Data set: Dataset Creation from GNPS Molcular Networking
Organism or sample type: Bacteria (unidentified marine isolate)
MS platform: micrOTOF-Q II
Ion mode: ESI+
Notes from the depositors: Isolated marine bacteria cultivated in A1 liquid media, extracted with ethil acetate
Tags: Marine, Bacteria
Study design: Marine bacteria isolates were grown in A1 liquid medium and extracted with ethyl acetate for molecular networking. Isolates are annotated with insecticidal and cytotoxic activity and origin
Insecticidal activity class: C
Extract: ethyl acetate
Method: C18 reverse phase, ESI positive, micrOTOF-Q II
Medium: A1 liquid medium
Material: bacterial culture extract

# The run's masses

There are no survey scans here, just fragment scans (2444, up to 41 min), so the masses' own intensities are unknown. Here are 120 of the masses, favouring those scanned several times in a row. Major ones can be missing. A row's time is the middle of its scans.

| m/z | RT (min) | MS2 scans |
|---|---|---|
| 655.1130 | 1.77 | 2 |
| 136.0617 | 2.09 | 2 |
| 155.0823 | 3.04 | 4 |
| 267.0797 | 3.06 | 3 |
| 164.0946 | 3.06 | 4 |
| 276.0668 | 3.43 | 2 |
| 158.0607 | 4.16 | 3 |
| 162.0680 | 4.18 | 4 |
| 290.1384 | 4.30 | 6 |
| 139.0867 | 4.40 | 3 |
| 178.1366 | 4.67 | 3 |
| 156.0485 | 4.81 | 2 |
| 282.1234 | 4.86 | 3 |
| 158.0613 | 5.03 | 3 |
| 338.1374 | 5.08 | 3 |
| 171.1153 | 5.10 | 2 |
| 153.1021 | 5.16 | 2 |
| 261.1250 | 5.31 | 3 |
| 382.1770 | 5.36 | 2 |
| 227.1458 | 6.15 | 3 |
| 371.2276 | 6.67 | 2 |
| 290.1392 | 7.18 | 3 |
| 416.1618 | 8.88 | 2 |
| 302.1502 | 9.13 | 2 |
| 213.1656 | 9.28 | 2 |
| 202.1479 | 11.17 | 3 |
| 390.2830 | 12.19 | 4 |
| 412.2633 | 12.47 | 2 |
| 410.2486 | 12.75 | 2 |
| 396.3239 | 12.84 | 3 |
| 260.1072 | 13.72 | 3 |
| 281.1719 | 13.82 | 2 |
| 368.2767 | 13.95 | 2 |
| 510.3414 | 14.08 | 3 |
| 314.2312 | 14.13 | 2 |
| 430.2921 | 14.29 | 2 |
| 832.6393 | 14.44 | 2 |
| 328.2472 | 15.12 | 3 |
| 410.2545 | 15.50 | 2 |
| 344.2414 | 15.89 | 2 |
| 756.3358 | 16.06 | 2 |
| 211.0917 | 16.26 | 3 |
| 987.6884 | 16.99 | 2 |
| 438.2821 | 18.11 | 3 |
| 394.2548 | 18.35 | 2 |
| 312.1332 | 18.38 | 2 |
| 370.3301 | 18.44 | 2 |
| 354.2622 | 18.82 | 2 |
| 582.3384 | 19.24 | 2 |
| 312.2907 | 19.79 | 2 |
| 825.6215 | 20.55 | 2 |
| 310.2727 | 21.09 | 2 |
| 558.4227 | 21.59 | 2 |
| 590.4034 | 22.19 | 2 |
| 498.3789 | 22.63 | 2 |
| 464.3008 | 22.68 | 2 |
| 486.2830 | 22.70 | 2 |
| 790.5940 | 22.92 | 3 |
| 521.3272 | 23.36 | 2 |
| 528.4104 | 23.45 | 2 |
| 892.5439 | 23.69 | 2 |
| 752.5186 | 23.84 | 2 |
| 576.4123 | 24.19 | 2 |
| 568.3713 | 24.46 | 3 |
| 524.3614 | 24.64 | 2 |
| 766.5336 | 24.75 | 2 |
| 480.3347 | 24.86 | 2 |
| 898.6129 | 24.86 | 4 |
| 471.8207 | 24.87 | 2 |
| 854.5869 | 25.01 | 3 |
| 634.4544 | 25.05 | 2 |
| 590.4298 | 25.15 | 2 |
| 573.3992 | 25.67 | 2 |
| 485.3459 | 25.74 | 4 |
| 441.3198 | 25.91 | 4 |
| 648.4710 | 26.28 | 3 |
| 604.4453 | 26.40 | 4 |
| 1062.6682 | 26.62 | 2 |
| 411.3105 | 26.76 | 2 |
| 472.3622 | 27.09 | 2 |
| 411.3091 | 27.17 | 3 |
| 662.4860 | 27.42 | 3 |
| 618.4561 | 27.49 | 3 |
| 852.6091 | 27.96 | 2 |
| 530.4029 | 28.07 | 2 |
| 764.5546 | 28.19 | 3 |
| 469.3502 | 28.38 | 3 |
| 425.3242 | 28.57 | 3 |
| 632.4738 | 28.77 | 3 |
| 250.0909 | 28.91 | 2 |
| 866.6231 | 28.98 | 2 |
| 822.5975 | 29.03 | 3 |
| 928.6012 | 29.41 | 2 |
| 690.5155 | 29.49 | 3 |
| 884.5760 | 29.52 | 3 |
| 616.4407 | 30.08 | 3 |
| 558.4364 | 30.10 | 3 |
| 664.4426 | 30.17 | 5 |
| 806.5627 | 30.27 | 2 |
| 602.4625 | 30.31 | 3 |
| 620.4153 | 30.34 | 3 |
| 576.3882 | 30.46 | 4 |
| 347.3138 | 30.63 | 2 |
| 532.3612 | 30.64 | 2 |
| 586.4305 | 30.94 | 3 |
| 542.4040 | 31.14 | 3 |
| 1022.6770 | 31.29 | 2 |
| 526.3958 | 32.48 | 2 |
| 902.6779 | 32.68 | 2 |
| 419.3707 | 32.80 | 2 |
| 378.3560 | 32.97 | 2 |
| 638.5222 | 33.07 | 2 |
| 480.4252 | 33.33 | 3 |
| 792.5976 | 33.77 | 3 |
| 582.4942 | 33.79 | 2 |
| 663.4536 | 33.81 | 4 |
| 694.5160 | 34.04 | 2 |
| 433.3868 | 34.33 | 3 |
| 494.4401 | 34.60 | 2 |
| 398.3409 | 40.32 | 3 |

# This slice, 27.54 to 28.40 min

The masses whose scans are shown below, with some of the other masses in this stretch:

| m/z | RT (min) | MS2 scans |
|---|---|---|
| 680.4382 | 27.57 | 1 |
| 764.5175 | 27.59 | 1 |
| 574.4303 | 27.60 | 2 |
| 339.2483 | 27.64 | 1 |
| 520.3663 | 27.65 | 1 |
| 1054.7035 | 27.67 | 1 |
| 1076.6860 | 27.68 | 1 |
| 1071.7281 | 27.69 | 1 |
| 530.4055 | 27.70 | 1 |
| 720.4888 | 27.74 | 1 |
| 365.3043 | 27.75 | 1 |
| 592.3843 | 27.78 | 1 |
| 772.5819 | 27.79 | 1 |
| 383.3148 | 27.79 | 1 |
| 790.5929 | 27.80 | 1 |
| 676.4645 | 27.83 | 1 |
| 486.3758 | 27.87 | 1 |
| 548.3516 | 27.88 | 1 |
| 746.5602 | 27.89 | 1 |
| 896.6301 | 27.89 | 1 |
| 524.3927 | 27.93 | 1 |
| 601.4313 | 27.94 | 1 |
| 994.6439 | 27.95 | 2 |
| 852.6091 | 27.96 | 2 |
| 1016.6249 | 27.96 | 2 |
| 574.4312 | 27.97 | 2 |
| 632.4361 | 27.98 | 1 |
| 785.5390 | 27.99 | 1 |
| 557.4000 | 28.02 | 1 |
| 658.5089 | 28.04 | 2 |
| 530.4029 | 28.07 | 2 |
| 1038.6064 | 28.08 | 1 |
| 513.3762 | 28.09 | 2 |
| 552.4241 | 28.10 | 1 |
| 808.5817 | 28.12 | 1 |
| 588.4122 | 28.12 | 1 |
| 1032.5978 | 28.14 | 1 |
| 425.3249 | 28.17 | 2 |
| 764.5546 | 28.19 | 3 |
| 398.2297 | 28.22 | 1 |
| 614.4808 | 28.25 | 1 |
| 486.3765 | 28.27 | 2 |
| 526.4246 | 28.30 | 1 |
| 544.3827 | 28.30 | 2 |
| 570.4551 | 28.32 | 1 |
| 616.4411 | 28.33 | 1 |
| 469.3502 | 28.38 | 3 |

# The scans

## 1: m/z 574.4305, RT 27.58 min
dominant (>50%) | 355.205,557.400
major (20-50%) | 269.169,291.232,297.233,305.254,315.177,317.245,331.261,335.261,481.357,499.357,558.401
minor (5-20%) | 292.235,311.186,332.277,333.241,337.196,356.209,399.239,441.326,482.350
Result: Ion formula probably C31H60NO8+. Confidence 0.56.
Fragment ions:
- m/z 291.232 C19H31O2+
- m/z 311.186 C17H27O5+
- m/z 315.177 C16H27O6+
- m/z 332.277 C18H38NO4+
- m/z 499.357 C28H51O7+
- m/z 557.400 C31H57O8+

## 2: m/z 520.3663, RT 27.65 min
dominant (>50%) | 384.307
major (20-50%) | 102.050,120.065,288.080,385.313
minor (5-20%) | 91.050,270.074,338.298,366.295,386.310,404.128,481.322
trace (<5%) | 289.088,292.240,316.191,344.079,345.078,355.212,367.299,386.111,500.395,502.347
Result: Tentative formulas, best first: C27H54NO6S+ 0.33. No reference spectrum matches.

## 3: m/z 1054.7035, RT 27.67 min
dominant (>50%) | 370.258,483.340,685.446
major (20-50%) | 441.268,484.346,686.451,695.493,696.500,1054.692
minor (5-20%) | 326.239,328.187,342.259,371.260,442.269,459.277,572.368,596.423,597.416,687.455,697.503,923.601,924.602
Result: C53H96N7O14+; most likely C53H95N7O14 as [M+H]+. No structure assigned. Confidence 0.94. Class: Carboxylic acids and derivatives.
Structure candidates for C53H95N7O14 [M+H]+, most likely first:
- Gageostatin B, CCC(C)CC(C)CCCCCC(O)CC(=O)NC(CCC(=O)O)C(=O)NC(CC(C)C)C(=O)NC(CC(C)C)C(=O)NC(C(=O)NC(CC(=O)O)C(=O)NC(CC(C)C)C(=O)NC(CC(C)C)C(=O)O)C(C)C 0.10
- CCC(C)CCCCCCCCC(O)CC(=O)NC(CCC(=O)O)C(=O)NC(CC(C)C)C(=O)NC(CC(C)C)C(=O)NC(C(=O)NC(CC(=O)O)C(=O)NC(CC(C)C)C(=O)NC(CC(C)C)C(=O)O)C(C)C 0.09
- CC(C)CCCCCCCCCC(O)CC(=O)NC(CCC(=O)O)C(=O)NC(CC(C)C)C(=O)NC(CC(C)C)C(=O)NC(C(=O)NC(CC(=O)O)C(=O)NC(CC(C)C)C(=O)NC(CC(C)C)C(=O)O)C(C)C 0.08
- something else 0.73

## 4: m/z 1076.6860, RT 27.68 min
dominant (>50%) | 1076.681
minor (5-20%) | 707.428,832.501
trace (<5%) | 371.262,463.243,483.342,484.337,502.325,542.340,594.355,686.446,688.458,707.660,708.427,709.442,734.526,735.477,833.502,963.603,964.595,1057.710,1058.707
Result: Comes out with scan 3, and together they fit one molecule, C53H95N7O14, as [M+H]+ there and [M+Na]+ here. Tentatively CCC(C)CCCCCCCCC(O)CC(=O)NC(CCC(=O)O)C(=O)NC(CC(C)C)C(=O)NC(CC(C)C)C(=O)NC(C(=O)NC(CC(=O)O)C(=O)NC(CC(C)C)C(=O)NC(CC(C)C)C(=O)O)C(C)C or a related isomer (C53H95N7O14, [M+Na]+). Confidence 0.52. Class: Carboxylic acids and derivatives. This ion alone may not settle the call.

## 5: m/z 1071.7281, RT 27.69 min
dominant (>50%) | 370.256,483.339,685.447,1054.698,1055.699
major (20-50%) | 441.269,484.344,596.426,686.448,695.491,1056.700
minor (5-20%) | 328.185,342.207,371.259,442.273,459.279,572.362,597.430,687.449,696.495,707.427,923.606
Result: Comes out with scan 4, and together they fit one molecule, C53H95N7O14, as [M+Na]+ there and [M+NH4]+ here. The ion is then C53H99N8O14+.
Fragment ions:
- m/z 1054.698 C53H96N7O14+
- m/z 1055.699 C52H95N8O14+
Structure candidates for C53H95N7O14 [M+NH4]+, most likely first:
- Gageostatin B, CCC(C)CC(C)CCCCCC(O)CC(=O)NC(CCC(=O)O)C(=O)NC(CC(C)C)C(=O)NC(CC(C)C)C(=O)NC(C(=O)NC(CC(=O)O)C(=O)NC(CC(C)C)C(=O)NC(CC(C)C)C(=O)O)C(C)C 0.08
- CC(C)CCCCCCCCCC(O)CC(=O)NC(CCC(=O)O)C(=O)NC(CC(C)C)C(=O)NC(CC(C)C)C(=O)NC(C(=O)NC(CC(=O)O)C(=O)NC(CC(C)C)C(=O)NC(CC(C)C)C(=O)O)C(C)C 0.05
- CCC(C)CCCCCCCCC(O)CC(=O)NC(CCC(=O)O)C(=O)NC(CC(C)C)C(=O)NC(CC(C)C)C(=O)NC(C(=O)NC(CC(=O)O)C(=O)NC(CC(C)C)C(=O)NC(CC(C)C)C(=O)O)C(C)C 0.04
- something else 0.83

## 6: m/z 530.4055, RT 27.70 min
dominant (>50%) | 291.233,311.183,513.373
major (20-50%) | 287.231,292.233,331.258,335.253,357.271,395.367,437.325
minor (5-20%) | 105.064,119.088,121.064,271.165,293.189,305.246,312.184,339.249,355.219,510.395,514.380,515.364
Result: Ion formula probably C29H56NO7+. This scan alone may not settle the call.

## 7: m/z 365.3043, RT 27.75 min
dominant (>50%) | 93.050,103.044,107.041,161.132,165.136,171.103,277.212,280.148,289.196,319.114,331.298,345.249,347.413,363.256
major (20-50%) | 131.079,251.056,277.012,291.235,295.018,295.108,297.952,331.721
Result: Small ions: 131.079 C5H11N2O2+. No confident formula. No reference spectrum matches.

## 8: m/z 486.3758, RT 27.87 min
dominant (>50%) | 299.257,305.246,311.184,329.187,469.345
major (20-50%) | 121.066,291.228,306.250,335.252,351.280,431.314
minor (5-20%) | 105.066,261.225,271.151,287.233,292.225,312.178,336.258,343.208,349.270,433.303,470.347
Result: Neutral losses: NH3 to 469.345. No confident formula. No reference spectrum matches.

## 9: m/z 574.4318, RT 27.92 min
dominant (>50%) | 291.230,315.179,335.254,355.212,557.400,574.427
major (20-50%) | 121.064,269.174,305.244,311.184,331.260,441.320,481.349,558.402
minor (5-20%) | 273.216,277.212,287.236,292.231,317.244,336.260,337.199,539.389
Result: Ion formula probably C31H60NO8+. Confidence 0.56.
Fragment ions:
- m/z 121.064 C8H9O+
- m/z 269.174 C15H25O4+
- m/z 277.212 C18H29O2+
- m/z 287.236 C20H31O+
- m/z 291.230 C19H31O2+
- m/z 305.244 C20H33O2+
- m/z 311.184 C17H27O5+
- m/z 315.179 C16H27O6+
- m/z 441.320 C25H45O6+
- m/z 481.349 C28H49O6+
- m/z 539.389 C31H55O7+
- m/z 557.400 C31H57O8+
- m/z 574.427 C31H60NO8+ precursor

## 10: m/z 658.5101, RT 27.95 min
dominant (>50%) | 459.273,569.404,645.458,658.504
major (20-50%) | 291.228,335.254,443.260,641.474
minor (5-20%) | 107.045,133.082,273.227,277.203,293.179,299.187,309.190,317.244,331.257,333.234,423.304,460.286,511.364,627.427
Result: Ion formula probably C33H72NO11+. This scan alone may not settle the call. Confidence 0.78.
Fragment ions:
- m/z 291.228 C19H31O2+
- m/z 309.190 C14H29O7+
- m/z 317.244 C21H33O2+
- m/z 335.254 C21H35O3+
- m/z 459.273 C20H43O11+
- m/z 641.474 C33H69O11+
- m/z 658.504 C33H72NO11+ precursor

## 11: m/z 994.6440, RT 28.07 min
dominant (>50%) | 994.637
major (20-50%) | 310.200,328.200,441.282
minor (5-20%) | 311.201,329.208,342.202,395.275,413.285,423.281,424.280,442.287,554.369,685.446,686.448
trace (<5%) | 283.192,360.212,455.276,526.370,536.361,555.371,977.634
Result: C50H88N7O13+; most likely C50H87N7O13 as [M+H]+. No structure assigned. Confidence 0.77.
Fragment ions:
- m/z 328.200 C19H26N3O2+
- m/z 994.637 C50H88N7O13+ precursor
Structure candidates for C50H87N7O13 [M+H]+, most likely first:
- Lipopeptide NO, CC(C)CCCCCCC1CC(=O)NC(CCC(=O)O)C(=O)NC(CC(C)C)C(=O)NC(CC(C)C)C(=O)NC(C(C)C)C(=O)NC(CC(=O)O)C(=O)NC(CC(C)C)C(=O)NC(CC(C)C)C(=O)O1 0.05
- CCCCCCCCCC1CC(=O)NC(CCC(=O)O)C(=O)NC(CC(C)C)C(=O)NC(CC(C)C)C(=O)NC(C(C)C)C(=O)NC(CC(=O)O)C(=O)NC(CC(C)C)C(=O)NC(CC(C)C)C(=O)O1 0.05
- something else 0.90

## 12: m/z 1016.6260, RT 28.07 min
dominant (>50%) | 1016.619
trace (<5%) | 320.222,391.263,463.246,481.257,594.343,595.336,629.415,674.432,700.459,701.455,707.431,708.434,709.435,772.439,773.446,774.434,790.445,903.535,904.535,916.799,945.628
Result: Elutes with scan 11, and the two masses fit one molecule, C50H87N7O13, as [M+H]+ there and [M+Na]+ here. That would make the ion C50H87N7NaO13+.

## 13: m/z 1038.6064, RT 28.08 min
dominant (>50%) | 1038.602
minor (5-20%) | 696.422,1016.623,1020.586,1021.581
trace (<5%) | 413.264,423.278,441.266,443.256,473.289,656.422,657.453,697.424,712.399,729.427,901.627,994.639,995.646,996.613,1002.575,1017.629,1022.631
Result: Neutral losses: NH3 to 1021.581, H2O to 1020.586, 2 H2O to 1002.575. No confident formula. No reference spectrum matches.

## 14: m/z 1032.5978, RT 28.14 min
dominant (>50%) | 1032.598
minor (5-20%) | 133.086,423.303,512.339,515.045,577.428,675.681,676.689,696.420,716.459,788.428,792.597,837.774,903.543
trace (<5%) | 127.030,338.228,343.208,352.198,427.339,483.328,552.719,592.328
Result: C50H87KN7O13+; most likely C50H87N7O13 as [M+K]+. No structure assigned. This ion alone may not settle the call. Confidence 0.70.

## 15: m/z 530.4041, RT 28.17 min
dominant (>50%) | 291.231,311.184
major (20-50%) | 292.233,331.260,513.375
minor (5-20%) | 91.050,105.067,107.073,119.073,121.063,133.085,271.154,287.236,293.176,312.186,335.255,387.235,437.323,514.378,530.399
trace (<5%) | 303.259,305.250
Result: Ion formula probably C29H56NO7+. Confidence 0.78.
Fragment ions:
- m/z 121.063 C8H9O+
- m/z 271.154 C14H23O5+
- m/z 287.236 C20H31O+
- m/z 291.231 C19H31O2+
- m/z 387.235 C20H35O7+
- m/z 437.323 C26H45O5+
- m/z 513.375 C29H53O7+
- m/z 530.399 C29H56NO7+ precursor

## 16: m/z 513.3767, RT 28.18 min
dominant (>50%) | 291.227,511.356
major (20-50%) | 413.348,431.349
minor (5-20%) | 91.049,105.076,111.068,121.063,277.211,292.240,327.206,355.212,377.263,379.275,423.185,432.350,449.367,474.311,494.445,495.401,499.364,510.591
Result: Ion formula probably C29H53O7+. This ion alone may not settle the call. Much of the strong signal is not assigned to this ion.

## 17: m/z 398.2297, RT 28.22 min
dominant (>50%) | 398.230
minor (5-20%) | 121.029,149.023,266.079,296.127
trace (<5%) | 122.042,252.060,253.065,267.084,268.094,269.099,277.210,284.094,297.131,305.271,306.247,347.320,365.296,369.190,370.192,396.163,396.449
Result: Tentatively Diethylamino hydroxybenzoyl hexyl benzoate, CCCCCCOC(=O)c1ccccc1C(=O)c1ccc(N(CC)CC)cc1O (C24H31NO4, [M+H]+). Confidence 0.51.
Fragment ions:
- m/z 121.029 C7H5O2+
- m/z 122.042 C3H8NO4+
- m/z 149.023 C8H5O3+
- m/z 268.094 C16H14NO3+
- m/z 296.127 C18H18NO3+
- m/z 398.230 C24H32NO4+ precursor
Structure candidates for C24H31NO4 [M+H]+, most likely first:
- Diethylamino hydroxybenzoyl hexyl benzoate, CCCCCCOC(=O)c1ccccc1C(=O)c1ccc(N(CC)CC)cc1O 0.51
- something else 0.49

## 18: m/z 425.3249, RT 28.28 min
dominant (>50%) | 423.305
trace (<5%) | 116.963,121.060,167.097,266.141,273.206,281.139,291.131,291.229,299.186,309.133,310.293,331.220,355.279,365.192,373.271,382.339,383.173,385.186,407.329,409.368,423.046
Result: Tentative formulas, best first: C25H45O5+ 0.42. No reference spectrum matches.

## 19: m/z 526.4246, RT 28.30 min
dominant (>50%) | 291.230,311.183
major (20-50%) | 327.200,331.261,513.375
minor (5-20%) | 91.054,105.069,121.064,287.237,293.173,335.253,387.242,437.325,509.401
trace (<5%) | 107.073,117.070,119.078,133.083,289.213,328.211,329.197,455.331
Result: Ion formula probably C27H60NO8+. Much of the strong signal is not assigned to this ion.

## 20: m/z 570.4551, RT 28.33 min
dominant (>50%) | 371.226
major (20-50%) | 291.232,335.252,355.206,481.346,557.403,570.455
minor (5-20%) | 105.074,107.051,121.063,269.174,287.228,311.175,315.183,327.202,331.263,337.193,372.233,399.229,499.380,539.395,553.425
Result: Ion formula probably C29H64NO9+. This scan alone may not settle the call.

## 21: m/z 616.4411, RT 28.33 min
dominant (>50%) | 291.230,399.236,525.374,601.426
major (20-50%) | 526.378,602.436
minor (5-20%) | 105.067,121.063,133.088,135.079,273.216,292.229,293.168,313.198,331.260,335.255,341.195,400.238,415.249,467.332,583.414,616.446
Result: Ion formula probably C33H62NO9+. Confidence 0.65.
Fragment ions:
- m/z 121.063 C8H9O+
- m/z 135.079 C9H11O+
- m/z 291.230 C19H31O2+
- m/z 292.229 C18H30NO2+
- m/z 313.198 C17H29O5+
- m/z 331.260 C22H35O2+
- m/z 335.255 C21H35O3+
- m/z 341.195 C18H29O6+
- m/z 399.236 C21H35O7+
- m/z 467.332 C27H47O6+
- m/z 525.374 C30H53O7+
- m/z 616.446 C33H62NO9+ precursor

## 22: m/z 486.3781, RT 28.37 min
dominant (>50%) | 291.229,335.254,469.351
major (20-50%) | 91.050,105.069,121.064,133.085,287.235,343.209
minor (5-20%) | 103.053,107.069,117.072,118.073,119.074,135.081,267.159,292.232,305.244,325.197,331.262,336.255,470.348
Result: Ion formula probably C27H52NO6+. Much of the strong signal is not assigned to this ion.

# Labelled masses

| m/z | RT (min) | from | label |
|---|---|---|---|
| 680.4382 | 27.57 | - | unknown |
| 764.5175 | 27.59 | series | likely an ethoxylated polymer, in a series with steps of C2H4O |
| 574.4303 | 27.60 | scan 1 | tentatively C31H60NO8+, in a PEG-type series, so probably a contaminant |
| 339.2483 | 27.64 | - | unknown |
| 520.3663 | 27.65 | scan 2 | unknown |
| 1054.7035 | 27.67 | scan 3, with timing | probably [M+H]+ of the molecule that gives 1076.6860 (C53H95N7O14) |
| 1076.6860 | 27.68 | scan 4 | tentatively CCC(C)CCCCCCCCC(O)CC(=O)NC(CCC(=O)O)C(=O)NC(CC(C)C)C(=O)NC(CC(C)C)C(=O)NC(C(=O)NC(CC(=O)O)C(=O)NC(CC(C)C)C(=O)NC(CC(C)C)C(=O)O)C(C)C or an isomer, C53H95N7O14 [M+Na]+ |
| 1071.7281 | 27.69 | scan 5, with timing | probably [M+NH4]+ of the molecule that gives 1076.6860 (C53H95N7O14) |
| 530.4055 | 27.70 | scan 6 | tentatively C29H56NO7+ |
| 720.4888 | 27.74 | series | likely an ethoxylated polymer, in a series with steps of C2H4O |
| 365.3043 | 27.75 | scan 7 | unknown |
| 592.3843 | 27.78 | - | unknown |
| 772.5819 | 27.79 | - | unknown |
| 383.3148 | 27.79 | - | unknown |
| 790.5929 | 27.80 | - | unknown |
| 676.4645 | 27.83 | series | likely an ethoxylated polymer, in a series with steps of C2H4O |
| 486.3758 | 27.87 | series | likely an ethoxylated polymer, in a series with steps of C2H4O |
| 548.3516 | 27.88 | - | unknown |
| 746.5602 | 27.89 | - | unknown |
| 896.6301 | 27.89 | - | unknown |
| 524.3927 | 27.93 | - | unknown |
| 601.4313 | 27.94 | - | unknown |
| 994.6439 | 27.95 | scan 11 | probably C50H87N7O13 [M+H]+ |
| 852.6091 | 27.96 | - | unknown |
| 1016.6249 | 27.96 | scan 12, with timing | probably [M+Na]+ of the molecule that gives 994.6439 (C50H87N7O13) |
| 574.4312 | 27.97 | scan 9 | tentatively C31H60NO8+, in a PEG-type series, so probably a contaminant |
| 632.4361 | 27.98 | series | likely an ethoxylated polymer, in a series with steps of C2H4O |
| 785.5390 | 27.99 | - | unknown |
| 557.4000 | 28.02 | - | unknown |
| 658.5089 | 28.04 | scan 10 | tentatively C33H72NO11+ |
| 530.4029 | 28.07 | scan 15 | tentatively C29H56NO7+, in a PEG-type series, so probably a contaminant |
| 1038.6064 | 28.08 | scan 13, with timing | probably [M+2Na-H]+ of the molecule that gives 1032.5978 (C50H87N7O13) |
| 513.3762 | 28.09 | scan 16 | tentatively C29H53O7+ (the spectrum may be mixed) |
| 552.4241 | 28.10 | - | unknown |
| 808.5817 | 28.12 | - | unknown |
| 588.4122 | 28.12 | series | likely an ethoxylated polymer, in a series with steps of C2H4O |
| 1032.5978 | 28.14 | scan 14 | probably C50H87N7O13 [M+K]+ |
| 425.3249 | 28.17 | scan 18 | unknown |
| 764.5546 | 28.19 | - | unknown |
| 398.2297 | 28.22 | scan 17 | tentatively Diethylamino hydroxybenzoyl hexyl benzoate, C24H31NO4 [M+H]+ |
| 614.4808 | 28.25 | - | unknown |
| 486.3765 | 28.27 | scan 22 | tentatively C27H52NO6+ (the spectrum may be mixed), in a PEG-type series, so probably a contaminant |
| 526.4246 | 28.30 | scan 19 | tentatively C27H60NO8+ (the spectrum may be mixed) |
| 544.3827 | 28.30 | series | likely an ethoxylated polymer, in a series with steps of C2H4O |
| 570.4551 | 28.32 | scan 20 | tentatively C29H64NO9+ |
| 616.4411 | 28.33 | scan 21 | tentatively C33H62NO9+ |
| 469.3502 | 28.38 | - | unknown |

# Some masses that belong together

- At 27.68 min, 3 masses probably come from one molecule, tentatively CCC(C)CCCCCCCCC(O)CC(=O)NC(CCC(=O)O)C(=O)NC(CC(C)C)C(=O)NC(CC(C)C)C(=O)NC(C(=O)NC(CC(=O)O)C(=O)NC(CC(C)C)C(=O)NC(CC(C)C)C(=O)O)C(C)C or an isomer (C53H95N7O14): 1076.6860 [M+Na]+, 1054.7035 [M+H]+ and 1071.7281 [M+NH4]+.
- At 27.95 min, 2 masses probably come from one molecule, C50H87N7O13: 994.6439 [M+H]+ and 1016.6249 [M+Na]+.
- At 28.14 min, 2 masses probably come from one molecule, C50H87N7O13: 1032.5978 [M+K]+ and 1038.6064 [M+2Na-H]+.